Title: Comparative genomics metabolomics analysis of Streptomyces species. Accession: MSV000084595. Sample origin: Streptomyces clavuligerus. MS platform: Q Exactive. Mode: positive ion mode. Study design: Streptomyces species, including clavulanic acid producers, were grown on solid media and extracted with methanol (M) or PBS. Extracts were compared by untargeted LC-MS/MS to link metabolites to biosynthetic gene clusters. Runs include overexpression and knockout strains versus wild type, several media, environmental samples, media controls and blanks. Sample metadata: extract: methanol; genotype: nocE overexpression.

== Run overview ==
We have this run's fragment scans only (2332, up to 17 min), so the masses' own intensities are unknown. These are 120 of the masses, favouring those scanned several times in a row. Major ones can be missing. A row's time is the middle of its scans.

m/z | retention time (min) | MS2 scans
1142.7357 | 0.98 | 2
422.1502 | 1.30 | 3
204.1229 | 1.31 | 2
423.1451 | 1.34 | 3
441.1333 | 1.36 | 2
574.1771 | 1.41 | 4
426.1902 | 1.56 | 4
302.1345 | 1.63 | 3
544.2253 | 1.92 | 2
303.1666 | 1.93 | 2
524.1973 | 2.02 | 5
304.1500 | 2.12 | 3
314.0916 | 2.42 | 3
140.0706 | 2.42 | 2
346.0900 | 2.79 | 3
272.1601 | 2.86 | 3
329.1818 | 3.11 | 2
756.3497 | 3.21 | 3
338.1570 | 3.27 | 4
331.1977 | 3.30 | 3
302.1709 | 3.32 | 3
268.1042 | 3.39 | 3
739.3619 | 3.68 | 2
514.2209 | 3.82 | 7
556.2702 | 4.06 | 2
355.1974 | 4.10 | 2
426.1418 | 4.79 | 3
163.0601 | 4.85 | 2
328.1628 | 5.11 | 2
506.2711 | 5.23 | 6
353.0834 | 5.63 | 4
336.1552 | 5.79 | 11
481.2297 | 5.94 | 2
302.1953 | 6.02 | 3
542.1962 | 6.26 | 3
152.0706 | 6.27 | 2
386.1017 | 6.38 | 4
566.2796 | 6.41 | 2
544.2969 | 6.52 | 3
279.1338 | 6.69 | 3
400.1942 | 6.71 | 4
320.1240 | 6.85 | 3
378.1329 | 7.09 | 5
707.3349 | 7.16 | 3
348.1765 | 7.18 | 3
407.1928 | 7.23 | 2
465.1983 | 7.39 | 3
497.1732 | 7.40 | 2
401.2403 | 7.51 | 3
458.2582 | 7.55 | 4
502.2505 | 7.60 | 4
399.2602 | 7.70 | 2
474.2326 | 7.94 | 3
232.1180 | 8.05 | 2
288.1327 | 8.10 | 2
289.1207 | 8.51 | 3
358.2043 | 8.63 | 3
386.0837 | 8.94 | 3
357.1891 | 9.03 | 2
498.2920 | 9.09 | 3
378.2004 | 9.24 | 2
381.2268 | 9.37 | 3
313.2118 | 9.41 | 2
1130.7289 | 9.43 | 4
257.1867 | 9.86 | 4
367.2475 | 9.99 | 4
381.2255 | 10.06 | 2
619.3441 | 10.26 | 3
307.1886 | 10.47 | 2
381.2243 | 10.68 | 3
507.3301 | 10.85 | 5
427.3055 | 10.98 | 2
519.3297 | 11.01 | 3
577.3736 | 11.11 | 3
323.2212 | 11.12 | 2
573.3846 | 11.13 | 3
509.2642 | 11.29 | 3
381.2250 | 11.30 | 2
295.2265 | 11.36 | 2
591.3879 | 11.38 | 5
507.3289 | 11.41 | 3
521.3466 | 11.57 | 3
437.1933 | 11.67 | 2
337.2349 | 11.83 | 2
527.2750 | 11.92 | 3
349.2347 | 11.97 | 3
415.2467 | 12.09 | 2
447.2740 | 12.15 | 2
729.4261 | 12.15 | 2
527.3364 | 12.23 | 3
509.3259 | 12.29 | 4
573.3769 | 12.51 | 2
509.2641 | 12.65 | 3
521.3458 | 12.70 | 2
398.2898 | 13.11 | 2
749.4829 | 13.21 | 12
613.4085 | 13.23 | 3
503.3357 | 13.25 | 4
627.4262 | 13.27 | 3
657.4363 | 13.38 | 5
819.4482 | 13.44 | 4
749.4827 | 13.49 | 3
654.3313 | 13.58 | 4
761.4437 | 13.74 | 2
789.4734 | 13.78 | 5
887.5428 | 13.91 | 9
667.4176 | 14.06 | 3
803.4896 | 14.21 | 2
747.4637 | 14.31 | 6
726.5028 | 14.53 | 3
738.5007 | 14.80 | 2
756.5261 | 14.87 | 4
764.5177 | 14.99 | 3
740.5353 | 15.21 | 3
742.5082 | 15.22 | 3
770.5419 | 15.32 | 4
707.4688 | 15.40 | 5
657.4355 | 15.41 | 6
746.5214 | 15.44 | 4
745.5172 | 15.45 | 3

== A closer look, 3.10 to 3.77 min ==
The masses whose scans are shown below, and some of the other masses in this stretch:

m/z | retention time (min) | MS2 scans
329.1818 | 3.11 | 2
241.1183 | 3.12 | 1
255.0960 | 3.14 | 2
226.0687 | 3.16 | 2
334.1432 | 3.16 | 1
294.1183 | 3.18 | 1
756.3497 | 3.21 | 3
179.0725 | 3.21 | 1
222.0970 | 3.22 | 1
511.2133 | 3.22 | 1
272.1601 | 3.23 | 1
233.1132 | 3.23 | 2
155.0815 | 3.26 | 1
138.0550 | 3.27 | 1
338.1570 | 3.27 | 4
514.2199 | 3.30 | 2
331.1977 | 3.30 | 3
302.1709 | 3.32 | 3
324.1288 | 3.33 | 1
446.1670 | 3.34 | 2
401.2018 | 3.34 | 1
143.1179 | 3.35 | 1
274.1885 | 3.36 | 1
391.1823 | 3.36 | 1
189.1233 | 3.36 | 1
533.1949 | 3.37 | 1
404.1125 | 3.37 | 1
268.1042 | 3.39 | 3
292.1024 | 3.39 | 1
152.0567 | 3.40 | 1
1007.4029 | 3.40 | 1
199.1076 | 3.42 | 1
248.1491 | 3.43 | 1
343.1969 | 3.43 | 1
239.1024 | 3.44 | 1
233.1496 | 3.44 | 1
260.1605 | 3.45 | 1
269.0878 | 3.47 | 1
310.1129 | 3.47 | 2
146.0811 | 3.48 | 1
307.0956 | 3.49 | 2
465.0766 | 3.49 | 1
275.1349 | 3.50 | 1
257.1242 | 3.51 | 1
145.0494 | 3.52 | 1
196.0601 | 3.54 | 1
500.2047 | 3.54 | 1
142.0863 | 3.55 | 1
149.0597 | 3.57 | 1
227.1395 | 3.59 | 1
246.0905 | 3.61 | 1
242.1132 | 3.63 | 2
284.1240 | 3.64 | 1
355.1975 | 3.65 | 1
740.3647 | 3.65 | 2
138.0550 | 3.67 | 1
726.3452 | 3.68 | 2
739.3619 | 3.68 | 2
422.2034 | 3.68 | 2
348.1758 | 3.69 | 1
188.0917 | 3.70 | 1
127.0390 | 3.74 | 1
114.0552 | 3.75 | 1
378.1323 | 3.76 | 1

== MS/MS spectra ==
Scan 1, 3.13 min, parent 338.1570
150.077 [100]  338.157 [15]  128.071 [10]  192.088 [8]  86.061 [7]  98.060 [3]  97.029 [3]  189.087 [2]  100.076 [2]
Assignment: C13H20N7O4+; most likely C13H19N7O4 as [M+H]+. No structure assigned. Confidence 0.82. Class: Purine nucleosides.
Peaks:
m/z 86.061 C4H8NO+
m/z 128.071 C6H10NO2+
m/z 150.077 C6H8N5+
m/z 192.088 C8H10N5O+
m/z 338.157 precursor

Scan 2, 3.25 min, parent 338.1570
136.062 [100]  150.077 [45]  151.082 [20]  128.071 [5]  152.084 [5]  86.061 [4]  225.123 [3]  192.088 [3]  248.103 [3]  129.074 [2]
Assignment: C13H20N7O4+; most likely C13H19N7O4 as [M+H]+. No structure assigned. Confidence 0.77. Class: Purine nucleosides. A better scan would help confirm this.
Peaks:
m/z 128.071 C6H10NO2+
m/z 136.062 C5H6N5+
m/z 150.077 C6H8N5+

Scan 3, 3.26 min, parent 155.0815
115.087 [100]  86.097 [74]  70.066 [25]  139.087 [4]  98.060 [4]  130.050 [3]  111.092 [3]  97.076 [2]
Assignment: Ion formula C7H11N2O2+; adduct and structure open. Confidence 0.99.
Peaks:
m/z 70.066 C4H8N+ (loss of C3H3NO2)
m/z 98.060 C5H8NO+ (loss of C2H3NO)

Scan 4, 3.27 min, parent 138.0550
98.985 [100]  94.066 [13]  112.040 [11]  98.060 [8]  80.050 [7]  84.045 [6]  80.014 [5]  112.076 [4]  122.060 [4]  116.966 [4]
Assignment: Ion formula C7H8NO2+; adduct and structure open. Some main peaks are unassigned, so the spectrum may be mixed.

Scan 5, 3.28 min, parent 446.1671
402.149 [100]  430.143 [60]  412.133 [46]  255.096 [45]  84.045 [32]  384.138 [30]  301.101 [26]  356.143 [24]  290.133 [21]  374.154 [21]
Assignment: By mass alone: 84.045 C4H6NO+. Often a marker: 84.045 (glutamate or glutamine fragment); isomers are possible.

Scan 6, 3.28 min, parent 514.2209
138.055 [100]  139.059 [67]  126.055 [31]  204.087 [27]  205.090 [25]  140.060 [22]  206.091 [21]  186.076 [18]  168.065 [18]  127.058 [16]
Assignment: By mass alone: 168.065 C8H10NO3+, 138.055 C7H8NO2+, 126.055 C6H8NO2+.

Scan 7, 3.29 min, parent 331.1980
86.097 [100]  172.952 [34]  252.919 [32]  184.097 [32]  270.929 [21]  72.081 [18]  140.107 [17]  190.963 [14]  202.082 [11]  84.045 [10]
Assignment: By mass alone: 140.107 C8H14NO+, 86.097 C5H12N+, 84.045 C4H6NO+. Often a marker: 86.097 (leucine or isoleucine immonium); isomers are possible.

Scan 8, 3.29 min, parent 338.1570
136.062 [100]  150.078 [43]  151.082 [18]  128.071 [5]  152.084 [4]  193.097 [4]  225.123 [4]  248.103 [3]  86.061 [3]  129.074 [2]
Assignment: C13H20N7O4+; most likely C13H19N7O4 as [M+H]+. No structure assigned. A better scan would help confirm this. Confidence 0.77.
Peaks:
m/z 128.071 C6H10NO2+
m/z 136.062 C5H6N5+
m/z 150.078 C6H8N5+

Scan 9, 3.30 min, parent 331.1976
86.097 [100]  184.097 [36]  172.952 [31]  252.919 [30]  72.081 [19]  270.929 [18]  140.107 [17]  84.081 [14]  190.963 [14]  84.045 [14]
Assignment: Best ion formula, uncertain: C14H27N4O5+. This spectrum alone may not be enough to confirm it. Confidence 0.63.
Candidates for C14H26N4O5 [M+H]+, with the chance of each:
Ala-Leu-Gln, CC(C)CC(NC(=O)C(C)N)C(=O)NC(CCC(N)=O)C(=O)O: 6%
Ile-Ala-Gln, CCC(C)C(N)C(=O)NC(C)C(=O)NC(CCC(N)=O)C(=O)O: 3%
Leu-Ala-Gln, CC(C)CC(N)C(=O)NC(C)C(=O)NC(CCC(N)=O)C(=O)O: 3%
Ala-Ile-Gln, CCC(C)C(NC(=O)C(C)N)C(=O)NC(CCC(N)=O)C(=O)O: 3%
not listed: 85%
Peaks:
m/z 72.081 C4H10N+
m/z 84.045 C4H6NO+
m/z 84.081 C5H10N+
m/z 86.097 C5H12N+
m/z 140.107 C8H14NO+
m/z 184.097 C9H14NO3+

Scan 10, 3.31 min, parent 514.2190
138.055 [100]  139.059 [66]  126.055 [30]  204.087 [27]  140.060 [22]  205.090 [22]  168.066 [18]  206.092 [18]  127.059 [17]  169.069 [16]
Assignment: By mass alone: 168.066 C8H10NO3+, 138.055 C7H8NO2+, 126.055 C6H8NO2+.

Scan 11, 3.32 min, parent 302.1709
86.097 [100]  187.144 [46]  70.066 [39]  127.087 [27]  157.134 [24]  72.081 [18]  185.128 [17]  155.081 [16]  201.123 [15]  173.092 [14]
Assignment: C13H24N3O5+; most likely C13H23N3O5 as [M+H]+. No structure assigned. A better scan would help confirm this. Confidence 0.77.
Peaks:
m/z 70.066 C4H8N+
m/z 72.081 C4H10N+
m/z 86.097 C5H12N+
m/z 127.087 C6H11N2O+
m/z 155.081 C7H11N2O2+
m/z 157.134 C8H17N2O+
m/z 173.092 C7H13N2O3+
m/z 185.128 C9H17N2O2+
m/z 187.144 C9H19N2O2+
m/z 201.123 C9H17N2O3+

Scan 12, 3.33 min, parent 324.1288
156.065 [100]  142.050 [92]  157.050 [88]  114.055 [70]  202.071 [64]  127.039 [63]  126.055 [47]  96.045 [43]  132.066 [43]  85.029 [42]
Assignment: Best ion formula, uncertain: C12H22NO9+. Confidence 0.81.
Peaks:
m/z 85.029 C4H5O2+
m/z 96.045 C5H6NO+
m/z 114.055 C5H8NO2+
m/z 126.055 C6H8NO2+
m/z 127.039 C6H7O3+
m/z 132.066 C5H10NO3+
m/z 142.050 C6H8NO3+
m/z 156.065 C7H10NO3+
m/z 157.050 C7H9O4+
m/z 202.071 C8H12NO5+

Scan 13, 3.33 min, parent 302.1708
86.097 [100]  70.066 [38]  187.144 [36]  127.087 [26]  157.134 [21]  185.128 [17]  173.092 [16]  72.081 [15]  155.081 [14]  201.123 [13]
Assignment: C13H24N3O5+; most likely C13H23N3O5 as [M+H]+. No structure assigned. A better scan would help confirm this. Confidence 0.77.
Peaks:
m/z 70.066 C4H8N+
m/z 72.081 C4H10N+
m/z 86.097 C5H12N+
m/z 127.087 C6H11N2O+
m/z 155.081 C7H11N2O2+
m/z 157.134 C8H17N2O+
m/z 173.092 C7H13N2O3+
m/z 185.128 C9H17N2O2+
m/z 187.144 C9H19N2O2+
m/z 201.123 C9H17N2O3+

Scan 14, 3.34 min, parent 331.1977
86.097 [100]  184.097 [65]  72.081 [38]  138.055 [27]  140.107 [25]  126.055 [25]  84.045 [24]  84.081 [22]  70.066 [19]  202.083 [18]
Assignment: By mass alone: 140.107 C8H14NO+, 138.055 C7H8NO2+, 126.055 C6H8NO2+, 86.097 C5H12N+, 84.081 C5H10N+, 84.045 C4H6NO+. Often a marker: 86.097 (leucine or isoleucine immonium), 84.081 (lysine or pipecolate immonium), 84.045 (glutamate or glutamine fragment); isomers are possible.

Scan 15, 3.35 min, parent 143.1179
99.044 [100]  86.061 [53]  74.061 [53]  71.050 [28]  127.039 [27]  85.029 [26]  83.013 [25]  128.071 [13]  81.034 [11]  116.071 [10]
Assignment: Best ion formula, uncertain: C7H15N2O+. Possibly formed in the source. Some main peaks are unassigned, so the spectrum may be mixed.

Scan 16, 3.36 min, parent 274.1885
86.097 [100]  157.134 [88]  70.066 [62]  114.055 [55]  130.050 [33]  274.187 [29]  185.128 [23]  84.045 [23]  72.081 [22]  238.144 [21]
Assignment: By mass alone: 157.134 C8H17N2O+, 86.097 C5H12N+, 84.045 C4H6NO+. Often a marker: 86.097 (leucine or isoleucine immonium), 84.045 (glutamate or glutamine fragment); isomers are possible.

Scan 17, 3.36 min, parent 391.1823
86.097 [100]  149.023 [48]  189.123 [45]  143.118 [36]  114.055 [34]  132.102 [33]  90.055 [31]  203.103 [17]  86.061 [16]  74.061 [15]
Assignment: C15H27N4O8+; most likely C15H26N4O8 as [M+H]+. No structure assigned. A better scan would help confirm this. Confidence 0.73.
Peaks:
m/z 74.061 C3H8NO+
m/z 86.061 C4H8NO+
m/z 86.097 C5H12N+
m/z 90.055 C3H8NO2+
m/z 114.055 C5H8NO2+
m/z 132.102 C6H14NO2+
m/z 143.118 C7H15N2O+
m/z 149.023 C8H5O3+
m/z 189.123 C8H17N2O3+
m/z 203.103 C8H15N2O4+

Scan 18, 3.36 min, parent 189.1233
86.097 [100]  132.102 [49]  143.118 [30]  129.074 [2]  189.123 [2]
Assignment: C8H17N2O3+; most likely C8H16N2O3 as [M+H]+. No structure assigned. Confidence 0.98.
Candidates for C8H16N2O3 [M+H]+, with the chance of each:
Gly-Ile, CCC(C)C(NC(=O)CN)C(=O)O: 16%
Gly-Leu, CC(C)CC(NC(=O)CN)C(=O)O: 12%
not listed: 72%
Peaks:
m/z 86.097 C5H12N+
m/z 132.102 C6H14NO2+ (loss of C2H3NO)
m/z 143.118 C7H15N2O+ (loss of CH2O2)
m/z 189.123 precursor

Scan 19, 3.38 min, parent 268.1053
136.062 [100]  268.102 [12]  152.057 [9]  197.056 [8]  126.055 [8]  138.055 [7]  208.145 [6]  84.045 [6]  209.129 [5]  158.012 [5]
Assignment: C11H10N9+; most likely C11H9N9 as [M+H]+. No structure assigned. Confidence 0.75.
Candidates for C11H9N9 [M+H]+, with the chance of each:
Cn1ncc2c(-n3ncc4c(N)ncnc43)ncnc21: 38%
9-(6-methylpurin-9-yl)purin-6-amine, Cc1ncnc2c1ncn2-n1cnc2c(N)ncnc21: 3%
not listed: 59%
Peaks:
m/z 136.062 C5H6N5+

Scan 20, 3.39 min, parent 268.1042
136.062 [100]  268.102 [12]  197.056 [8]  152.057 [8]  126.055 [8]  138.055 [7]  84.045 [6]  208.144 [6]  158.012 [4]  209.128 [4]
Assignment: C10H14N5O4+; most likely C10H13N5O4 as [M+H]+. No structure assigned. Confidence 0.73.
Peaks:
m/z 84.045 C4H6NO+
m/z 126.055 C6H8NO2+
m/z 136.062 C5H6N5+
m/z 138.055 C7H8NO2+
m/z 152.057 C5H6N5O+
m/z 197.056 C8H9N2O4+ (loss of C2H5N3)
m/z 268.102 precursor

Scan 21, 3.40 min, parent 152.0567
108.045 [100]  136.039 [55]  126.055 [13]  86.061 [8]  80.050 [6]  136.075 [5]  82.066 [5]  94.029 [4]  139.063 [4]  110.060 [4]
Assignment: Best ion formula, uncertain: C5H6N5O+. A better scan would help confirm this. Some main peaks are unassigned, so the spectrum may be mixed.

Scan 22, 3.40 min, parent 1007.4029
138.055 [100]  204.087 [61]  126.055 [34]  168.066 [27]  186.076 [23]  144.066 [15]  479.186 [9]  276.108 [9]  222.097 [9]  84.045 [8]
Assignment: By mass alone: 168.066 C8H10NO3+, 144.066 C6H10NO3+, 138.055 C7H8NO2+, 126.055 C6H8NO2+, 84.045 C4H6NO+.

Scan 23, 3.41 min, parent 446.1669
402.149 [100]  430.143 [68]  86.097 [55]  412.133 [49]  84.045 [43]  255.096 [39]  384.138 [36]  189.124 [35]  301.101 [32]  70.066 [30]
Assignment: By mass alone: 86.097 C5H12N+. Often a marker: 86.097 (leucine or isoleucine immonium); isomers are possible.

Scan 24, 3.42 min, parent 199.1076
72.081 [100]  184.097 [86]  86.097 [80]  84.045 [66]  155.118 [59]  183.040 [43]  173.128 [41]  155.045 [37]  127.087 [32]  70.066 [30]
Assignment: Ion formula C9H15N2O3+; adduct and structure open. Confidence 0.99.
Peaks:
m/z 70.066 C4H8N+
m/z 72.081 C4H10N+
m/z 84.045 C4H6NO+
m/z 86.097 C5H12N+
m/z 127.087 C6H11N2O+ (loss of C3H4O2)
m/z 155.045 C6H7N2O3+ (loss of C3H8)
m/z 155.118 C8H15N2O+ (loss of CO2)

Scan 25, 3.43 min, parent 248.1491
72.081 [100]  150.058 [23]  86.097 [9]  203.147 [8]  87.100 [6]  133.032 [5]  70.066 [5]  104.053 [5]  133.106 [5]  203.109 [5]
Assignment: C11H22NO5+; most likely C11H21NO5 as [M+H]+. No structure assigned. Confidence 0.83.
Peaks:
m/z 70.066 C4H8N+
m/z 72.081 C4H10N+
m/z 86.097 C5H12N+

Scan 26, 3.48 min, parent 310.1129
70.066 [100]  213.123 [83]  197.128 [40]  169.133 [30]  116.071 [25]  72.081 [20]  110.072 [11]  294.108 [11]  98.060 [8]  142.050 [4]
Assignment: Ion formula C11H20NO9+; adduct and structure open. A better scan would help confirm this. Some main peaks are unassigned, so the spectrum may be mixed.

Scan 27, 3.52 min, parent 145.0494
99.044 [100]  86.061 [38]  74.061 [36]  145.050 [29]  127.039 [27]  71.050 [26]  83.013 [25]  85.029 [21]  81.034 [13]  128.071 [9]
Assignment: Ion formula C6H9O4+; adduct and structure open. Confidence 1.00.
Peaks:
m/z 71.050 C4H7O+ (loss of C2H2O3)
m/z 81.034 C5H5O+ (loss of CH2O2 + H2O)
m/z 83.013 C4H3O2+ (loss of C2H6O2)
m/z 85.029 C4H5O2+ (loss of C2H4O2)
m/z 99.044 C5H7O2+ (loss of CH2O2)
m/z 127.039 C6H7O3+ (loss of H2O)
m/z 145.050 precursor

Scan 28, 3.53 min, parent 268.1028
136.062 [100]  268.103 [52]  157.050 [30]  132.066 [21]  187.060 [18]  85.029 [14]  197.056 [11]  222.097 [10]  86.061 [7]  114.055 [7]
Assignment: Best ion formula, uncertain: C10H14N5O4+. A better scan would help confirm this. Confidence 0.56.
Candidates for C10H13N5O4 [M+H]+, with the chance of each:
Adenosine, Nc1ncnc2c1ncn2C1OC(CO)C(O)C1O: 14%
Nc1nc(=O)c2ncn(C3OC(CO)CC3O)c2[nH]1: 3%
not listed: 83%
Peaks:
m/z 85.029 C4H5O2+
m/z 86.061 C4H8NO+
m/z 114.055 C5H8NO2+
m/z 132.066 C5H10NO3+
m/z 136.062 C5H6N5+
m/z 157.050 C7H9O4+
m/z 197.056 C8H9N2O4+ (loss of C2H5N3)
m/z 268.103 precursor

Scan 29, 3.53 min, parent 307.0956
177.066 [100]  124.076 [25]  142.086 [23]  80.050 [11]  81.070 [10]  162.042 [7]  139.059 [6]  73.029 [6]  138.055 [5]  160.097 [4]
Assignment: C11H19N2O6S+; most likely C11H18N2O6S as [M+H]+. No structure assigned. A better scan would help confirm this. Confidence 0.81.
Peaks:
m/z 73.029 C3H5O2+
m/z 80.050 C5H6N+
m/z 81.070 C6H9+
m/z 124.076 C7H10NO+
m/z 138.055 C7H8NO2+
m/z 139.059 C8H11S+
m/z 142.086 C7H12NO2+
m/z 160.097 C7H14NO3+
m/z 177.066 C9H9N2O2+

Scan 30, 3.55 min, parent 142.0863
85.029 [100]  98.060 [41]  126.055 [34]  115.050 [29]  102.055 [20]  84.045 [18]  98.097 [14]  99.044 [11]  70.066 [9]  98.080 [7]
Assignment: Ion formula C7H12NO2+; adduct and structure open. Confidence 0.94.
Peaks:
m/z 70.066 C4H8N+ (loss of C3H4O2)
m/z 84.045 C4H6NO+ (loss of C3H6O)
m/z 85.029 C4H5O2+ (loss of C3H7N)
m/z 98.060 C5H8NO+ (loss of C2H4O)
m/z 98.097 C6H12N+ (loss of CO2)
m/z 99.044 C5H7O2+ (loss of C2H5N)
m/z 102.055 C4H8NO2+ (loss of C3H4)
m/z 126.055 C6H8NO2+ (loss of CH4)

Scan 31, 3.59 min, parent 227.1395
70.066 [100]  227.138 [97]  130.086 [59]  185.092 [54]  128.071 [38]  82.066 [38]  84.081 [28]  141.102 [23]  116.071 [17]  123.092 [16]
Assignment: Best ion formula, uncertain: C11H19N2O3+. Confidence 0.58.
Peaks:
m/z 70.066 C4H8N+
m/z 82.066 C5H8N+
m/z 84.081 C5H10N+
m/z 116.071 C5H10NO2+
m/z 123.092 C7H11N2+
m/z 128.071 C6H10NO2+ (loss of C5H9NO)
m/z 130.086 C6H12NO2+ (loss of C5H7NO)
m/z 141.102 C7H13N2O+ (loss of C4H6O2)
m/z 185.092 C8H13N2O3+ (loss of C3H6)
m/z 227.138 precursor

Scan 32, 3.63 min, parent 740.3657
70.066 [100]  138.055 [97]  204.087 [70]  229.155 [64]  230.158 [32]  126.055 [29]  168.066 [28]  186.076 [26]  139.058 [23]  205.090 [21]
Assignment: By mass alone: 168.066 C8H10NO3+, 138.055 C7H8NO2+, 126.055 C6H8NO2+.

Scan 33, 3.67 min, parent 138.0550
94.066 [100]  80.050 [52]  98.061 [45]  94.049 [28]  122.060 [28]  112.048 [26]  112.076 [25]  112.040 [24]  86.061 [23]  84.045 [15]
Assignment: Ion formula C7H8NO2+; adduct and structure open. Possibly formed in the source. Confidence 0.94.
Peaks:
m/z 80.050 C5H6N+ (loss of C2H2O2)
m/z 84.045 C4H6NO+ (loss of C3H2O)
m/z 94.066 C6H8N+ (loss of CO2)
m/z 112.040 C5H6NO2+ (loss of C2H2)

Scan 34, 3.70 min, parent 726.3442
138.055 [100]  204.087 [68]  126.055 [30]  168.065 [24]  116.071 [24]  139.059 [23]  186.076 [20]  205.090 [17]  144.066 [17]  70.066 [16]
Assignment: By mass alone: 144.066 C6H10NO3+, 138.055 C7H8NO2+, 126.055 C6H8NO2+, 116.071 C5H10NO2+.

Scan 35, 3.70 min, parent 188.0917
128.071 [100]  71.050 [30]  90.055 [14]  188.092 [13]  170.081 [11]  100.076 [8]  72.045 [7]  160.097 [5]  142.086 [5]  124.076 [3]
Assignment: C8H14NO4+; most likely C8H13NO4 as [M+H]+. No structure assigned. Confidence 0.75.
Peaks:
m/z 71.050 C4H7O+
m/z 72.045 C3H6NO+
m/z 90.055 C3H8NO2+ (loss of C5H6O2)
m/z 100.076 C5H10NO+ (loss of C3H4O3)
m/z 128.071 C6H10NO2+ (loss of C2H4O2)
m/z 142.086 C7H12NO2+ (loss of CH2O2)
m/z 160.097 C7H14NO3+ (loss of CO)
m/z 170.081 C8H12NO3+ (loss of H2O)
m/z 188.092 precursor

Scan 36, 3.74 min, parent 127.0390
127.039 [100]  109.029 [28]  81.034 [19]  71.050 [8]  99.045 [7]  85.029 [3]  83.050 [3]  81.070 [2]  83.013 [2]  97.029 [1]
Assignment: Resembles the [M+H-H2O]+ spectrum of 3,4-dihydroxyphenylglycol (OCC(O)c1ccc(O)c(O)c1, m/z 153.0546); the precursor differs by -C2H2. Ion formula C6H7O3+. Treat the relationship as a lead only.
Peaks:
m/z 71.050 C4H7O+ (loss of C2O2)
m/z 81.034 C5H5O+ (loss of CH2O2)
m/z 83.013 C4H3O2+ (loss of C2H4O)
m/z 83.050 C5H7O+ (loss of CO2)
m/z 85.029 C4H5O2+ (loss of C2H2O)
m/z 97.029 C5H5O2+ (loss of CH2O)
m/z 99.045 C5H7O2+ (loss of CO)
m/z 109.029 C6H5O2+ (loss of H2O)
m/z 127.039 precursor

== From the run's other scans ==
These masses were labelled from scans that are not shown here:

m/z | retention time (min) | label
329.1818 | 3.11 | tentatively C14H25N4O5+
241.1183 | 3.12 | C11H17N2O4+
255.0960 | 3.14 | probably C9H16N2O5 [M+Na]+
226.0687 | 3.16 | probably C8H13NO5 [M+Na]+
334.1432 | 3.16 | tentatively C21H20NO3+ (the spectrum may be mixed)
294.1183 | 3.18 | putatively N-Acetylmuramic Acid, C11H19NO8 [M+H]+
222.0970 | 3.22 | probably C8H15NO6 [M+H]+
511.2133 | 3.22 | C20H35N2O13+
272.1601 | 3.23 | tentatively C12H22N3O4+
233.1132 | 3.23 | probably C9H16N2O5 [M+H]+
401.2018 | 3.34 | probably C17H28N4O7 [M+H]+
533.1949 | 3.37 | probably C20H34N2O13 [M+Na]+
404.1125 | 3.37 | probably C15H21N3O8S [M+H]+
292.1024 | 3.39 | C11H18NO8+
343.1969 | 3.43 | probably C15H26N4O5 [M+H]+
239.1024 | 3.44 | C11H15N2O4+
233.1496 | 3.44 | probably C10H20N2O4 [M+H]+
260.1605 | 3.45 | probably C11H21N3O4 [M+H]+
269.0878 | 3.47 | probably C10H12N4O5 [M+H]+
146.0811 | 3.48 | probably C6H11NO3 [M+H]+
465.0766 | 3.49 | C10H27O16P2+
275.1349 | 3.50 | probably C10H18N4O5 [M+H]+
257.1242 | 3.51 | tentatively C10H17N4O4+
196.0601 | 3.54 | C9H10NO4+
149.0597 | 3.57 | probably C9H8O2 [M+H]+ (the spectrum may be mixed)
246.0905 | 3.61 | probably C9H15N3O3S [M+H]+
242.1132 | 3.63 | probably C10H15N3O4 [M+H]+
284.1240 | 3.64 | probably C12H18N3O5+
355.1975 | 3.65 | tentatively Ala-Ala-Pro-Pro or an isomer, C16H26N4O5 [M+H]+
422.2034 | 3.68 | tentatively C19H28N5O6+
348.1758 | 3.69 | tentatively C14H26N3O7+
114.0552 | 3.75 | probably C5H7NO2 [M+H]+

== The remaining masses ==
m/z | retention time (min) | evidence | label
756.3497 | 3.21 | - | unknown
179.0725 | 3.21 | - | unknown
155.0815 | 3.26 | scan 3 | C7H11N2O2+
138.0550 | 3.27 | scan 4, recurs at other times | probably C7H8NO2+ (the spectrum may be mixed) (perhaps background, or a peak's tail)
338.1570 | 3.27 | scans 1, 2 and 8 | probably C13H19N7O4 [M+H]+
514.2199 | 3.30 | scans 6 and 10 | unknown
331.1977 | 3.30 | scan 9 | tentatively C14H27N4O5+
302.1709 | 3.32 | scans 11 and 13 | probably C13H23N3O5 [M+H]+
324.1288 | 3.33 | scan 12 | tentatively C12H22NO9+
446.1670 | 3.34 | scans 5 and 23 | unknown
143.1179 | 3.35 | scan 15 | tentatively C7H15N2O+ (the spectrum may be mixed)
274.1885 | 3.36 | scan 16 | unknown
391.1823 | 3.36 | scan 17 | probably C15H26N4O8 [M+H]+
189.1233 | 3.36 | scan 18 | probably C8H16N2O3 [M+H]+
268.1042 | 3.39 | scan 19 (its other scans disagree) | probably C11H9N9 [M+H]+
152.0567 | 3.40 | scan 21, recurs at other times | tentatively C5H6N5O+ (the spectrum may be mixed) (perhaps background, or a peak's tail)
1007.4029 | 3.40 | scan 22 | unknown
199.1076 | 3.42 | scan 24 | C9H15N2O3+
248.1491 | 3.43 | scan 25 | probably C11H21NO5 [M+H]+
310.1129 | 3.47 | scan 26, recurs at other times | probably C11H20NO9+ (the spectrum may be mixed) (perhaps background, or a peak's tail)
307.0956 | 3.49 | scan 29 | probably C11H18N2O6S [M+H]+
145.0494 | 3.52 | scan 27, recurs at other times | C6H9O4+ (perhaps background, or a peak's tail)
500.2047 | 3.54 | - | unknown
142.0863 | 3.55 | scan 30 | C7H12NO2+
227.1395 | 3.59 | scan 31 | tentatively C11H19N2O3+
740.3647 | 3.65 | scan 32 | unknown
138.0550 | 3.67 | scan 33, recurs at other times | C7H8NO2+ (perhaps background, or a peak's tail)
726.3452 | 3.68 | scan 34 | unknown
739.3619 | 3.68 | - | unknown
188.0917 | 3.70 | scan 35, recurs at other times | probably C8H13NO4 [M+H]+ (perhaps background, or a peak's tail)
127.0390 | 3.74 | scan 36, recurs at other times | C6H7O3+ (perhaps background, or a peak's tail)
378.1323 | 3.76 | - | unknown